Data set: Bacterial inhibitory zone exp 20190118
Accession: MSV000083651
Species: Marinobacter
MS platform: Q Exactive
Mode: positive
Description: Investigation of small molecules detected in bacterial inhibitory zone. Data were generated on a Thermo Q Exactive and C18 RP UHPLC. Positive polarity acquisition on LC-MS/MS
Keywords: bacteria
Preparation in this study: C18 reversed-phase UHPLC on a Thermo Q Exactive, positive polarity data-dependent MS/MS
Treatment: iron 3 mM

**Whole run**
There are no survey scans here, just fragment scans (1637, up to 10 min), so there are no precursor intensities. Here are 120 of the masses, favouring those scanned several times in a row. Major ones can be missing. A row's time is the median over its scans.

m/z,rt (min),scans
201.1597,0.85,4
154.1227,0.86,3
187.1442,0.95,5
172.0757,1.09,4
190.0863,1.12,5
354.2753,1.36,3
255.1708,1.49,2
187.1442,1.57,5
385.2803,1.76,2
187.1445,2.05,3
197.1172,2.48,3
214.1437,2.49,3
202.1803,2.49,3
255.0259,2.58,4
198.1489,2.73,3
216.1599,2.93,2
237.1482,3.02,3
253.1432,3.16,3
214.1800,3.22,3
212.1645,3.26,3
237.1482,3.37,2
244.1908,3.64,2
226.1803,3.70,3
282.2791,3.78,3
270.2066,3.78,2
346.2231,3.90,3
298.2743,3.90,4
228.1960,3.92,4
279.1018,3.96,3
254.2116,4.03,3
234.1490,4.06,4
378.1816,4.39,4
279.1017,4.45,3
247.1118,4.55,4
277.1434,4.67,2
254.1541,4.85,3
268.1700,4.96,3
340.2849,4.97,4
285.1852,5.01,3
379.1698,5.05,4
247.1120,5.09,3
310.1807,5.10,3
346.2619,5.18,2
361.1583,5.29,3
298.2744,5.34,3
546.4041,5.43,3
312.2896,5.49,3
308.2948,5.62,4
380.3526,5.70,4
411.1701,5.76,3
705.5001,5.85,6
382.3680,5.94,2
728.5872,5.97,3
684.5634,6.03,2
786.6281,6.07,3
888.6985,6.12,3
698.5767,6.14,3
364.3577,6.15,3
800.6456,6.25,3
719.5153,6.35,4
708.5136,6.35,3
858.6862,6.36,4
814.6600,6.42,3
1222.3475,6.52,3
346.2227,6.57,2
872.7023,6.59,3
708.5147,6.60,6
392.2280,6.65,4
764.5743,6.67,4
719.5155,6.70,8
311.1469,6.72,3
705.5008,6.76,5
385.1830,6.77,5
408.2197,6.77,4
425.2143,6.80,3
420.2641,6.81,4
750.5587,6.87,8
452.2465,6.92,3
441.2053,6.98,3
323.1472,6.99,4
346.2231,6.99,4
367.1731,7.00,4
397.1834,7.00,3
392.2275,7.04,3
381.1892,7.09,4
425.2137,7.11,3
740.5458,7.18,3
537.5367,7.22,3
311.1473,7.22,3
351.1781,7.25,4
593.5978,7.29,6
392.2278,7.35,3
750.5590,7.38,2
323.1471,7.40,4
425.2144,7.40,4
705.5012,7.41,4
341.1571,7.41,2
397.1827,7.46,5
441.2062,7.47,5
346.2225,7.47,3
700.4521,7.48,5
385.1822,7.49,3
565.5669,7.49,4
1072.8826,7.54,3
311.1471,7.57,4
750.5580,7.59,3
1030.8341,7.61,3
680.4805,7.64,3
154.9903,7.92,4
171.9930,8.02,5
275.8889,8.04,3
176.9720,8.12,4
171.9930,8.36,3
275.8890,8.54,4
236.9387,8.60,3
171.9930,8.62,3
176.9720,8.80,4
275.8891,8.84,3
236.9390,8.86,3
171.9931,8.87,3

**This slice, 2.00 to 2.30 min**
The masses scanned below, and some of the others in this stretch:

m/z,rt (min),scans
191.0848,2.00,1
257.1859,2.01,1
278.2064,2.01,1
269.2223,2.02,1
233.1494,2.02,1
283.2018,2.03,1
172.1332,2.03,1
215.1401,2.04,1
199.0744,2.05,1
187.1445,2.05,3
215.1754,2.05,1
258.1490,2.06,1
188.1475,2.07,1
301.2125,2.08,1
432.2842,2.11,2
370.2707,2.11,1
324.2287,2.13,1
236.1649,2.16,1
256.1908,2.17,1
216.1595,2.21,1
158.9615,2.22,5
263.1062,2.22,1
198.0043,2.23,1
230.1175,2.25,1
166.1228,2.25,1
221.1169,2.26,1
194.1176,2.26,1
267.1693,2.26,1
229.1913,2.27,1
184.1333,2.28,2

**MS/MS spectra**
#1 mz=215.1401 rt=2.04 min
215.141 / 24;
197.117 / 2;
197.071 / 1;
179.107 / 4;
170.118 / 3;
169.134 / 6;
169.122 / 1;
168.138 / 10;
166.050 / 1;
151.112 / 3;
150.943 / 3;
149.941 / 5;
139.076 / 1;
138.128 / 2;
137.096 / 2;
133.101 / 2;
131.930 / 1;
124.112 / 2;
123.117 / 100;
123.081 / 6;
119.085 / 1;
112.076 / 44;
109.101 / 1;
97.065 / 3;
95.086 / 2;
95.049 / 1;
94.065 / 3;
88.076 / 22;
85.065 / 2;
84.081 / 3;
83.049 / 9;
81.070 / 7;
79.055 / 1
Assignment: Candidate ion formulas, none certain: C10H19N2O3+ 0.53. If right, neutral C10H18N2O3, [M+H]+. Assuming C10H19N2O3+: fragment formulas: 169.134 C9H17N2O+, 123.117 C9H15+, 112.076 C6H10NO+, 88.076 C4H10NO+, 83.049 C5H7O+, 81.070 C6H9+. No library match.

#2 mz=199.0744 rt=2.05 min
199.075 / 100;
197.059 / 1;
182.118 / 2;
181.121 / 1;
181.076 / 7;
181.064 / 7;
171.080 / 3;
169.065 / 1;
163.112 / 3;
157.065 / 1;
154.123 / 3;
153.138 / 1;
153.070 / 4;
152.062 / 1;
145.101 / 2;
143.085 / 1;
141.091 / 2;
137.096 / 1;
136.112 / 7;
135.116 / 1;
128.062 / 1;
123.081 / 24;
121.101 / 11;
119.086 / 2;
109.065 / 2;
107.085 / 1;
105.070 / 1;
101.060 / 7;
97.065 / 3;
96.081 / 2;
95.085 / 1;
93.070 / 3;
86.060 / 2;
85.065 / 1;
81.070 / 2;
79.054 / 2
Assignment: Ion formula probably C13H11O2+. This spectrum alone may not be enough to confirm it.

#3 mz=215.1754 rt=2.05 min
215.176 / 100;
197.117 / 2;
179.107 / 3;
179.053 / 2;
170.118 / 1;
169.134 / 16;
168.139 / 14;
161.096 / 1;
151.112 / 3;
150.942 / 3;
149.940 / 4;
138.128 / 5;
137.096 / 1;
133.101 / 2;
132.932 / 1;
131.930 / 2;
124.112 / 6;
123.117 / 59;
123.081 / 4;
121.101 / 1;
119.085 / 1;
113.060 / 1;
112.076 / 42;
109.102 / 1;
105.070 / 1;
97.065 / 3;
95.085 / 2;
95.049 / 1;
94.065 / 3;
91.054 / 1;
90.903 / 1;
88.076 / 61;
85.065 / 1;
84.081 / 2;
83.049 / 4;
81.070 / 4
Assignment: Ion C11H23N2O2+, likely [M+H]+ of C11H22N2O2; structure open.
Fragment ions:
  81.070 = C6H9+ (loss of C5H14N2O2)
  83.049 = C5H7O+ (loss of C6H16N2O)
  88.076 = C4H10NO+ (loss of C7H13NO)
  94.065 = C6H8N+
  95.085 = C7H11+ (loss of C4H12N2O2)
  97.065 = C6H9O+ (loss of C5H14N2O)
  112.076 = C6H10NO+ (loss of C5H13NO)
  123.117 = C9H15+ (loss of C2H8N2O2)
  124.112 = C8H14N+ (loss of C3H9NO2)
  138.128 = C9H16N+ (loss of C2H7NO2)
  151.112 = C10H15O+
  168.139 = C10H18NO+ (loss of CH5NO)
  169.134 = C9H17N2O+ (loss of C2H6O)
  215.176 = C11H23N2O2+ (precursor)

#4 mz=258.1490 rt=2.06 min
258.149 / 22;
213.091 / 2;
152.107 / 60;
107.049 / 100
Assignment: Ion C16H20NO2+, likely [M+H]+ of C16H19NO2; structure open.
Fragment ions:
  107.049 = C7H7O+ (loss of C9H13NO)
  152.107 = C9H14NO+ (loss of C7H6O)
  258.149 = C16H20NO2+ (precursor)

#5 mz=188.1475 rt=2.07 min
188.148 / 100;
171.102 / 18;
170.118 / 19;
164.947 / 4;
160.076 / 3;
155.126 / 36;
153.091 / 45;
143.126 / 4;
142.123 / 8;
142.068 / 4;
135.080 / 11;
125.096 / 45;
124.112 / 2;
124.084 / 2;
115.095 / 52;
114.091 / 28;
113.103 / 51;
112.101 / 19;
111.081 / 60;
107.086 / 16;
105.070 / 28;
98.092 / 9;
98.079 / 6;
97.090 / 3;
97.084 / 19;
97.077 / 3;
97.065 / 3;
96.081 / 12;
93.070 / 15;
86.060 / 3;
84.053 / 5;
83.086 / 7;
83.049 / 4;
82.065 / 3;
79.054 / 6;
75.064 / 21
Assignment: Ion formula probably C9H19N2O2+. The selected precursor is its M+1 isotope peak.

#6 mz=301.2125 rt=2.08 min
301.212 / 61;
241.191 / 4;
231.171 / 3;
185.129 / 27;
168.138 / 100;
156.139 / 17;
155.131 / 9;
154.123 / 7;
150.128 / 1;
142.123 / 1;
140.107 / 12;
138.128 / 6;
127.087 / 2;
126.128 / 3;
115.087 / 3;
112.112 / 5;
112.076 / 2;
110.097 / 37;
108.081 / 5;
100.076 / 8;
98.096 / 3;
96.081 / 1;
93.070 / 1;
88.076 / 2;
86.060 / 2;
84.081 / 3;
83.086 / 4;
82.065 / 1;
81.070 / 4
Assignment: Ion C15H29N2O4+, likely [M+H]+ of C15H28N2O4; structure open.
Fragment ions:
  100.076 = C5H10NO+
  108.081 = C7H10N+ (loss of C8H19NO4)
  110.097 = C7H12N+ (loss of C8H17NO4)
  112.112 = C7H14N+ (loss of C8H15NO4)
  138.128 = C9H16N+ (loss of C6H13NO4)
  140.107 = C8H14NO+ (loss of C7H15NO3)
  154.123 = C9H16NO+ (loss of C6H13NO3)
  156.139 = C9H18NO+ (loss of C6H11NO3)
  168.138 = C10H18NO+ (loss of C5H11NO3)
  185.129 = C9H17N2O2+ (loss of C6H12O2)
  301.212 = C15H29N2O4+ (precursor)

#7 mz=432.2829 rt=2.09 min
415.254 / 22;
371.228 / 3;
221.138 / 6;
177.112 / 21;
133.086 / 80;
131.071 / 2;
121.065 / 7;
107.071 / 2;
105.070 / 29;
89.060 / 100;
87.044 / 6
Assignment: Likely Nonaethylene glycol, OCCOCCOCCOCCOCCOCCOCCOCCOCCO (C18H38O10, [M+NH4]+).
Ranked candidates for C18H38O10 [M+NH4]+:
  Nonaethylene glycol, OCCOCCOCCOCCOCCOCCOCCOCCOCCO: 0.87
  something else: 0.13
Fragment ions:
  87.044 = C4H7O2+
  89.060 = C4H9O2+
  105.070 = C8H9+
  121.065 = C8H9O+
  133.086 = C6H13O3+
  177.112 = C8H17O4+
  221.138 = C10H21O5+
  415.254 = C18H39O10+ (loss of NH3)

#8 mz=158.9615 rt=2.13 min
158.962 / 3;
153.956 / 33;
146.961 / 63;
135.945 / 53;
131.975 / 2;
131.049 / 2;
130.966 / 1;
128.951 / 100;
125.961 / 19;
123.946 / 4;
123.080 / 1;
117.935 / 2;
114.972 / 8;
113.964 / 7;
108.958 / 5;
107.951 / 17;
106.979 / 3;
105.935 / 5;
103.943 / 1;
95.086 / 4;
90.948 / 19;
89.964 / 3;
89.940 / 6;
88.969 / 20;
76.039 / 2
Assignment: Reads as salt cluster ion.

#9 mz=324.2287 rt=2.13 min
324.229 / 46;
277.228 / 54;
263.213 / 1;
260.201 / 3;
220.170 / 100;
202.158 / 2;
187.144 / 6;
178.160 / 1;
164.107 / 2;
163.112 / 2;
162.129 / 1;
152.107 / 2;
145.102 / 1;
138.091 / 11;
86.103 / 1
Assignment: Ion formula probably C17H30N3O3+.
Fragment ions:
  138.091 = C8H12NO+ (loss of C9H18N2O2)
  187.144 = C9H19N2O2+ (loss of C8H11NO)
  220.170 = C14H22NO+ (loss of C3H8N2O2)
  324.229 = C17H30N3O3+ (precursor)

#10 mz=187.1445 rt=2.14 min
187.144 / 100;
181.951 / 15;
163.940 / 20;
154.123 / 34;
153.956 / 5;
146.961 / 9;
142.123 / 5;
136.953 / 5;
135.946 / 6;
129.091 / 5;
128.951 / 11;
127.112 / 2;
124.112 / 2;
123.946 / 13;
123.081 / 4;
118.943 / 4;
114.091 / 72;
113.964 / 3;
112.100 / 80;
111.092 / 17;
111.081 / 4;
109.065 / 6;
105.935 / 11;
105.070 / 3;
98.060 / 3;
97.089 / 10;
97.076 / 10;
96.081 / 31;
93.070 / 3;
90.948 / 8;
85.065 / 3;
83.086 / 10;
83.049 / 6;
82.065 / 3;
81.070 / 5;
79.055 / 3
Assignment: Ion C9H19N2O2+, likely [M+H]+ of C9H18N2O2; structure open.
Fragment ions:
  79.055 = C6H7+
  81.070 = C6H9+ (loss of C3H10N2O2)
  83.049 = C5H7O+ (loss of C4H12N2O)
  83.086 = C6H11+ (loss of C3H8N2O2)
  96.081 = C6H10N+ (loss of C3H9NO2)
  97.076 = C5H9N2+ (loss of C4H10O2)
  105.070 = C8H9+
  109.065 = C7H9O+
  111.081 = C7H11O+ (loss of C2H8N2O)
  111.092 = C6H11N2+ (loss of C3H8O2)
  114.091 = C6H12NO+ (loss of C3H7NO)
  129.091 = C7H13O2+ (loss of C2H6N2)
  142.123 = C8H16NO+ (loss of CH3NO)
  187.144 = C9H19N2O2+ (precursor)

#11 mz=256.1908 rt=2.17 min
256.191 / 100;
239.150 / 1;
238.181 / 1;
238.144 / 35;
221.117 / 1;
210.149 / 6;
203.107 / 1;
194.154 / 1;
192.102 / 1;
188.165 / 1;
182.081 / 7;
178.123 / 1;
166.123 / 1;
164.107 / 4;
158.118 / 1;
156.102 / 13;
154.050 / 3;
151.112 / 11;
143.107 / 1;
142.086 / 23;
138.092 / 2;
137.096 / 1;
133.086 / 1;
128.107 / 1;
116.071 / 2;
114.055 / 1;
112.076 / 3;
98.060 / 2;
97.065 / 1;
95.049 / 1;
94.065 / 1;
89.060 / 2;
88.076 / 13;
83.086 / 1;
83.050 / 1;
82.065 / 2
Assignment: The ion is C14H26NO3+.
Fragment ions:
  82.065 = C5H8N+ (loss of C9H18O3)
  88.076 = C4H10NO+ (loss of C10H16O2)
  98.060 = C5H8NO+ (loss of C9H18O2)
  112.076 = C6H10NO+ (loss of C8H16O2)
  116.071 = C5H10NO2+ (loss of C9H16O)
  138.092 = C8H12NO+ (loss of C6H14O2)
  142.086 = C7H12NO2+ (loss of C7H14O)
  151.112 = C10H15O+ (loss of C4H11NO2)
  156.102 = C8H14NO2+ (loss of C6H12O)
  188.165 = C10H22NO2+ (loss of C4H4O)
  210.149 = C12H20NO2+ (loss of C2H6O)
  256.191 = C14H26NO3+ (precursor)

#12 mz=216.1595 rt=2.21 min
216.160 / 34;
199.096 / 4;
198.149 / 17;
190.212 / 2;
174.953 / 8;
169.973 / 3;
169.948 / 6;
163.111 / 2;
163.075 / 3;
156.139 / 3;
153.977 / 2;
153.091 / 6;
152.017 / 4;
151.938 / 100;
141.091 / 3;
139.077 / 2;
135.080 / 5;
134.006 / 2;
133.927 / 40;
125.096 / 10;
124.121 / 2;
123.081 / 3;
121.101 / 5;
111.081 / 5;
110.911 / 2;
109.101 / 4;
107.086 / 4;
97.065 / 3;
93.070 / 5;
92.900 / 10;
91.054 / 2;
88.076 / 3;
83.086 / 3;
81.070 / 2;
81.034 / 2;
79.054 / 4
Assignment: Ion C11H22NO3+, likely [M+NH4]+ of C11H18O3; structure open. Much of the strong signal is not assigned to this ion.

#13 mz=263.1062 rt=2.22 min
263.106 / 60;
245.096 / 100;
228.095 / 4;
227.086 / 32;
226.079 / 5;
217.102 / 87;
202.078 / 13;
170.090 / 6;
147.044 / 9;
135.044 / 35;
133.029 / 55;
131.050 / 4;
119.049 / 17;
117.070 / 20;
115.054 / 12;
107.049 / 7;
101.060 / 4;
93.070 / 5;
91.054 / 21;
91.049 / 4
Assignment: Ion C18H15O2+, likely [M+H]+ of C18H14O2; structure open.
Fragment ions:
  91.054 = C7H7+ (loss of C11H8O2)
  93.070 = C7H9+ (loss of C11H6O2)
  107.049 = C7H7O+ (loss of C11H8O)
  115.054 = C9H7+ (loss of C9H8O2)
  117.070 = C9H9+ (loss of C9H6O2)
  119.049 = C8H7O+ (loss of C10H8O)
  133.029 = C8H5O2+ (loss of C10H10)
  135.044 = C8H7O2+ (loss of C10H8)
  147.044 = C9H7O2+ (loss of C9H8)
  202.078 = C16H10+•
  217.102 = C17H13+ (loss of CH2O2)
  227.086 = C18H11+ (loss of 2 H2O)
  245.096 = C18H13O+ (loss of H2O)
  263.106 = C18H15O2+ (precursor)

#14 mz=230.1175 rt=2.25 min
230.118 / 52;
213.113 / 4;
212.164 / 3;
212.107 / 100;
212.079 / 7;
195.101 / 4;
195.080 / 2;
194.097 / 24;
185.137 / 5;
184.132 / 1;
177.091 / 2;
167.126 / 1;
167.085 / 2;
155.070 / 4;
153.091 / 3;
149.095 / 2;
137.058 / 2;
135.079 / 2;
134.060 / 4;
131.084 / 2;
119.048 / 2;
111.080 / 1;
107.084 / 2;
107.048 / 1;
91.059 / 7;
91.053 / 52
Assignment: Ion formula probably C14H16NO2+. This spectrum alone may not be enough to confirm it.
Fragment ions:
  194.097 = C14H12N+ (loss of 2 H2O)
  212.107 = C14H14NO+ (loss of H2O)
  230.118 = C14H16NO2+ (precursor)

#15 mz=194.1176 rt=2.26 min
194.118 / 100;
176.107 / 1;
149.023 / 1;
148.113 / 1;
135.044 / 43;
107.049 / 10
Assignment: The ion is C11H16NO2+.
Fragment ions:
  107.049 = C7H7O+ (loss of C4H9NO)
  135.044 = C8H7O2+ (loss of C3H9N)
  194.118 = C11H16NO2+ (precursor)

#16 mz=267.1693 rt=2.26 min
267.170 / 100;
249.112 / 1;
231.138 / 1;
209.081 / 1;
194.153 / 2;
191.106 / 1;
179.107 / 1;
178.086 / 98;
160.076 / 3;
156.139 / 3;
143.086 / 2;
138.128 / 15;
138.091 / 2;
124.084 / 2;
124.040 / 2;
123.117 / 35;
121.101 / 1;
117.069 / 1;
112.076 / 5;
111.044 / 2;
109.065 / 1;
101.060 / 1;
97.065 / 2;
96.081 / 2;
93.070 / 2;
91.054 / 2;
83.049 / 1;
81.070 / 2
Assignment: Losses from the precursor: C5H7NO3 to 138.128. Low-mass fragments fit 138.128 C9H16N+, 123.117 C9H15+. Candidate ion formulas, none certain: C14H23N2O3+ 0.18. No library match.

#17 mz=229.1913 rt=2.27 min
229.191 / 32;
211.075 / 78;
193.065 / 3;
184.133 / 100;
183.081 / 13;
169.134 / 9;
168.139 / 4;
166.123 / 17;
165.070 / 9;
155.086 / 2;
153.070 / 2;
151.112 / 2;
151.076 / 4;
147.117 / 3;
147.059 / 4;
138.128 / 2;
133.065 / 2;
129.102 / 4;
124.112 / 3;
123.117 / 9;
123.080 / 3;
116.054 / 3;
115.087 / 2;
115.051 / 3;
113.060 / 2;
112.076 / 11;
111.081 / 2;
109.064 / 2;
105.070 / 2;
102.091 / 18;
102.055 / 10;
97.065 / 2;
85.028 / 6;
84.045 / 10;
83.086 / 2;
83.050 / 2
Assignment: Ion formula probably C12H25N2O2+.
Fragment ions:
  84.045 = C4H6NO+ (loss of C8H19NO)
  85.028 = C4H5O2+ (loss of C8H20N2)
  102.055 = C4H8NO2+ (loss of C8H17N)
  102.091 = C5H12NO+ (loss of C7H13NO)
  112.076 = C6H10NO+ (loss of C6H15NO)
  123.117 = C9H15+ (loss of C3H10N2O2)
  129.102 = C6H13N2O+ (loss of C6H12O)
  166.123 = C10H16NO+
  168.139 = C10H18NO+ (loss of C2H7NO)
  169.134 = C9H17N2O+ (loss of C3H8O)
  184.133 = C10H18NO2+ (loss of C2H7N)
  229.191 = C12H25N2O2+ (precursor)

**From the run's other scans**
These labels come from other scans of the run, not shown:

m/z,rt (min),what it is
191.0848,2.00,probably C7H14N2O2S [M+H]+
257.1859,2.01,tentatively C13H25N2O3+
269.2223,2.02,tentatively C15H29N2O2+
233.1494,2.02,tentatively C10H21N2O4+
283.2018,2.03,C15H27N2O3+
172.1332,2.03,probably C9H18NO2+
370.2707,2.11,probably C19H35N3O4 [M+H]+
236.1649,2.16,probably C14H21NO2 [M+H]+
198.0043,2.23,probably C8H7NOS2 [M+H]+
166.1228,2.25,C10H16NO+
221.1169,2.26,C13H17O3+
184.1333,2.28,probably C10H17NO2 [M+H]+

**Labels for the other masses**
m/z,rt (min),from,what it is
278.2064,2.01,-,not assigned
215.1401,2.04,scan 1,not assigned
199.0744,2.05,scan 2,tentatively C13H11O2+
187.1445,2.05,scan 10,probably C9H18N2O2 [M+H]+
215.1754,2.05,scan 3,probably C11H22N2O2 [M+H]+
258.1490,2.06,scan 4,probably C16H19NO2 [M+H]+
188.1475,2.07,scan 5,perhaps an isotope peak of C9H19N2O2+
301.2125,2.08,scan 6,probably C15H28N2O4 [M+H]+
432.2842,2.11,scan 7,"likely Nonaethylene glycol, C18H38O10 [M+NH4]+, usually a lab contaminant"
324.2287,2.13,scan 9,tentatively C17H30N3O3+
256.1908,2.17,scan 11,C14H26NO3+
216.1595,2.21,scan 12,probably C11H18O3 [M+NH4]+ (the spectrum may be mixed)
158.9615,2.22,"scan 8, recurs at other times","probably a salt cluster ion (perhaps background, or a peak's tail)"
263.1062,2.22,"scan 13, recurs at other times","probably C18H14O2 [M+H]+ (perhaps background, or a peak's tail)"
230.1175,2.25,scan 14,tentatively C14H16NO2+
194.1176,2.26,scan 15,C11H16NO2+
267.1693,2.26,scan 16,not assigned
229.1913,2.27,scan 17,tentatively C12H25N2O2+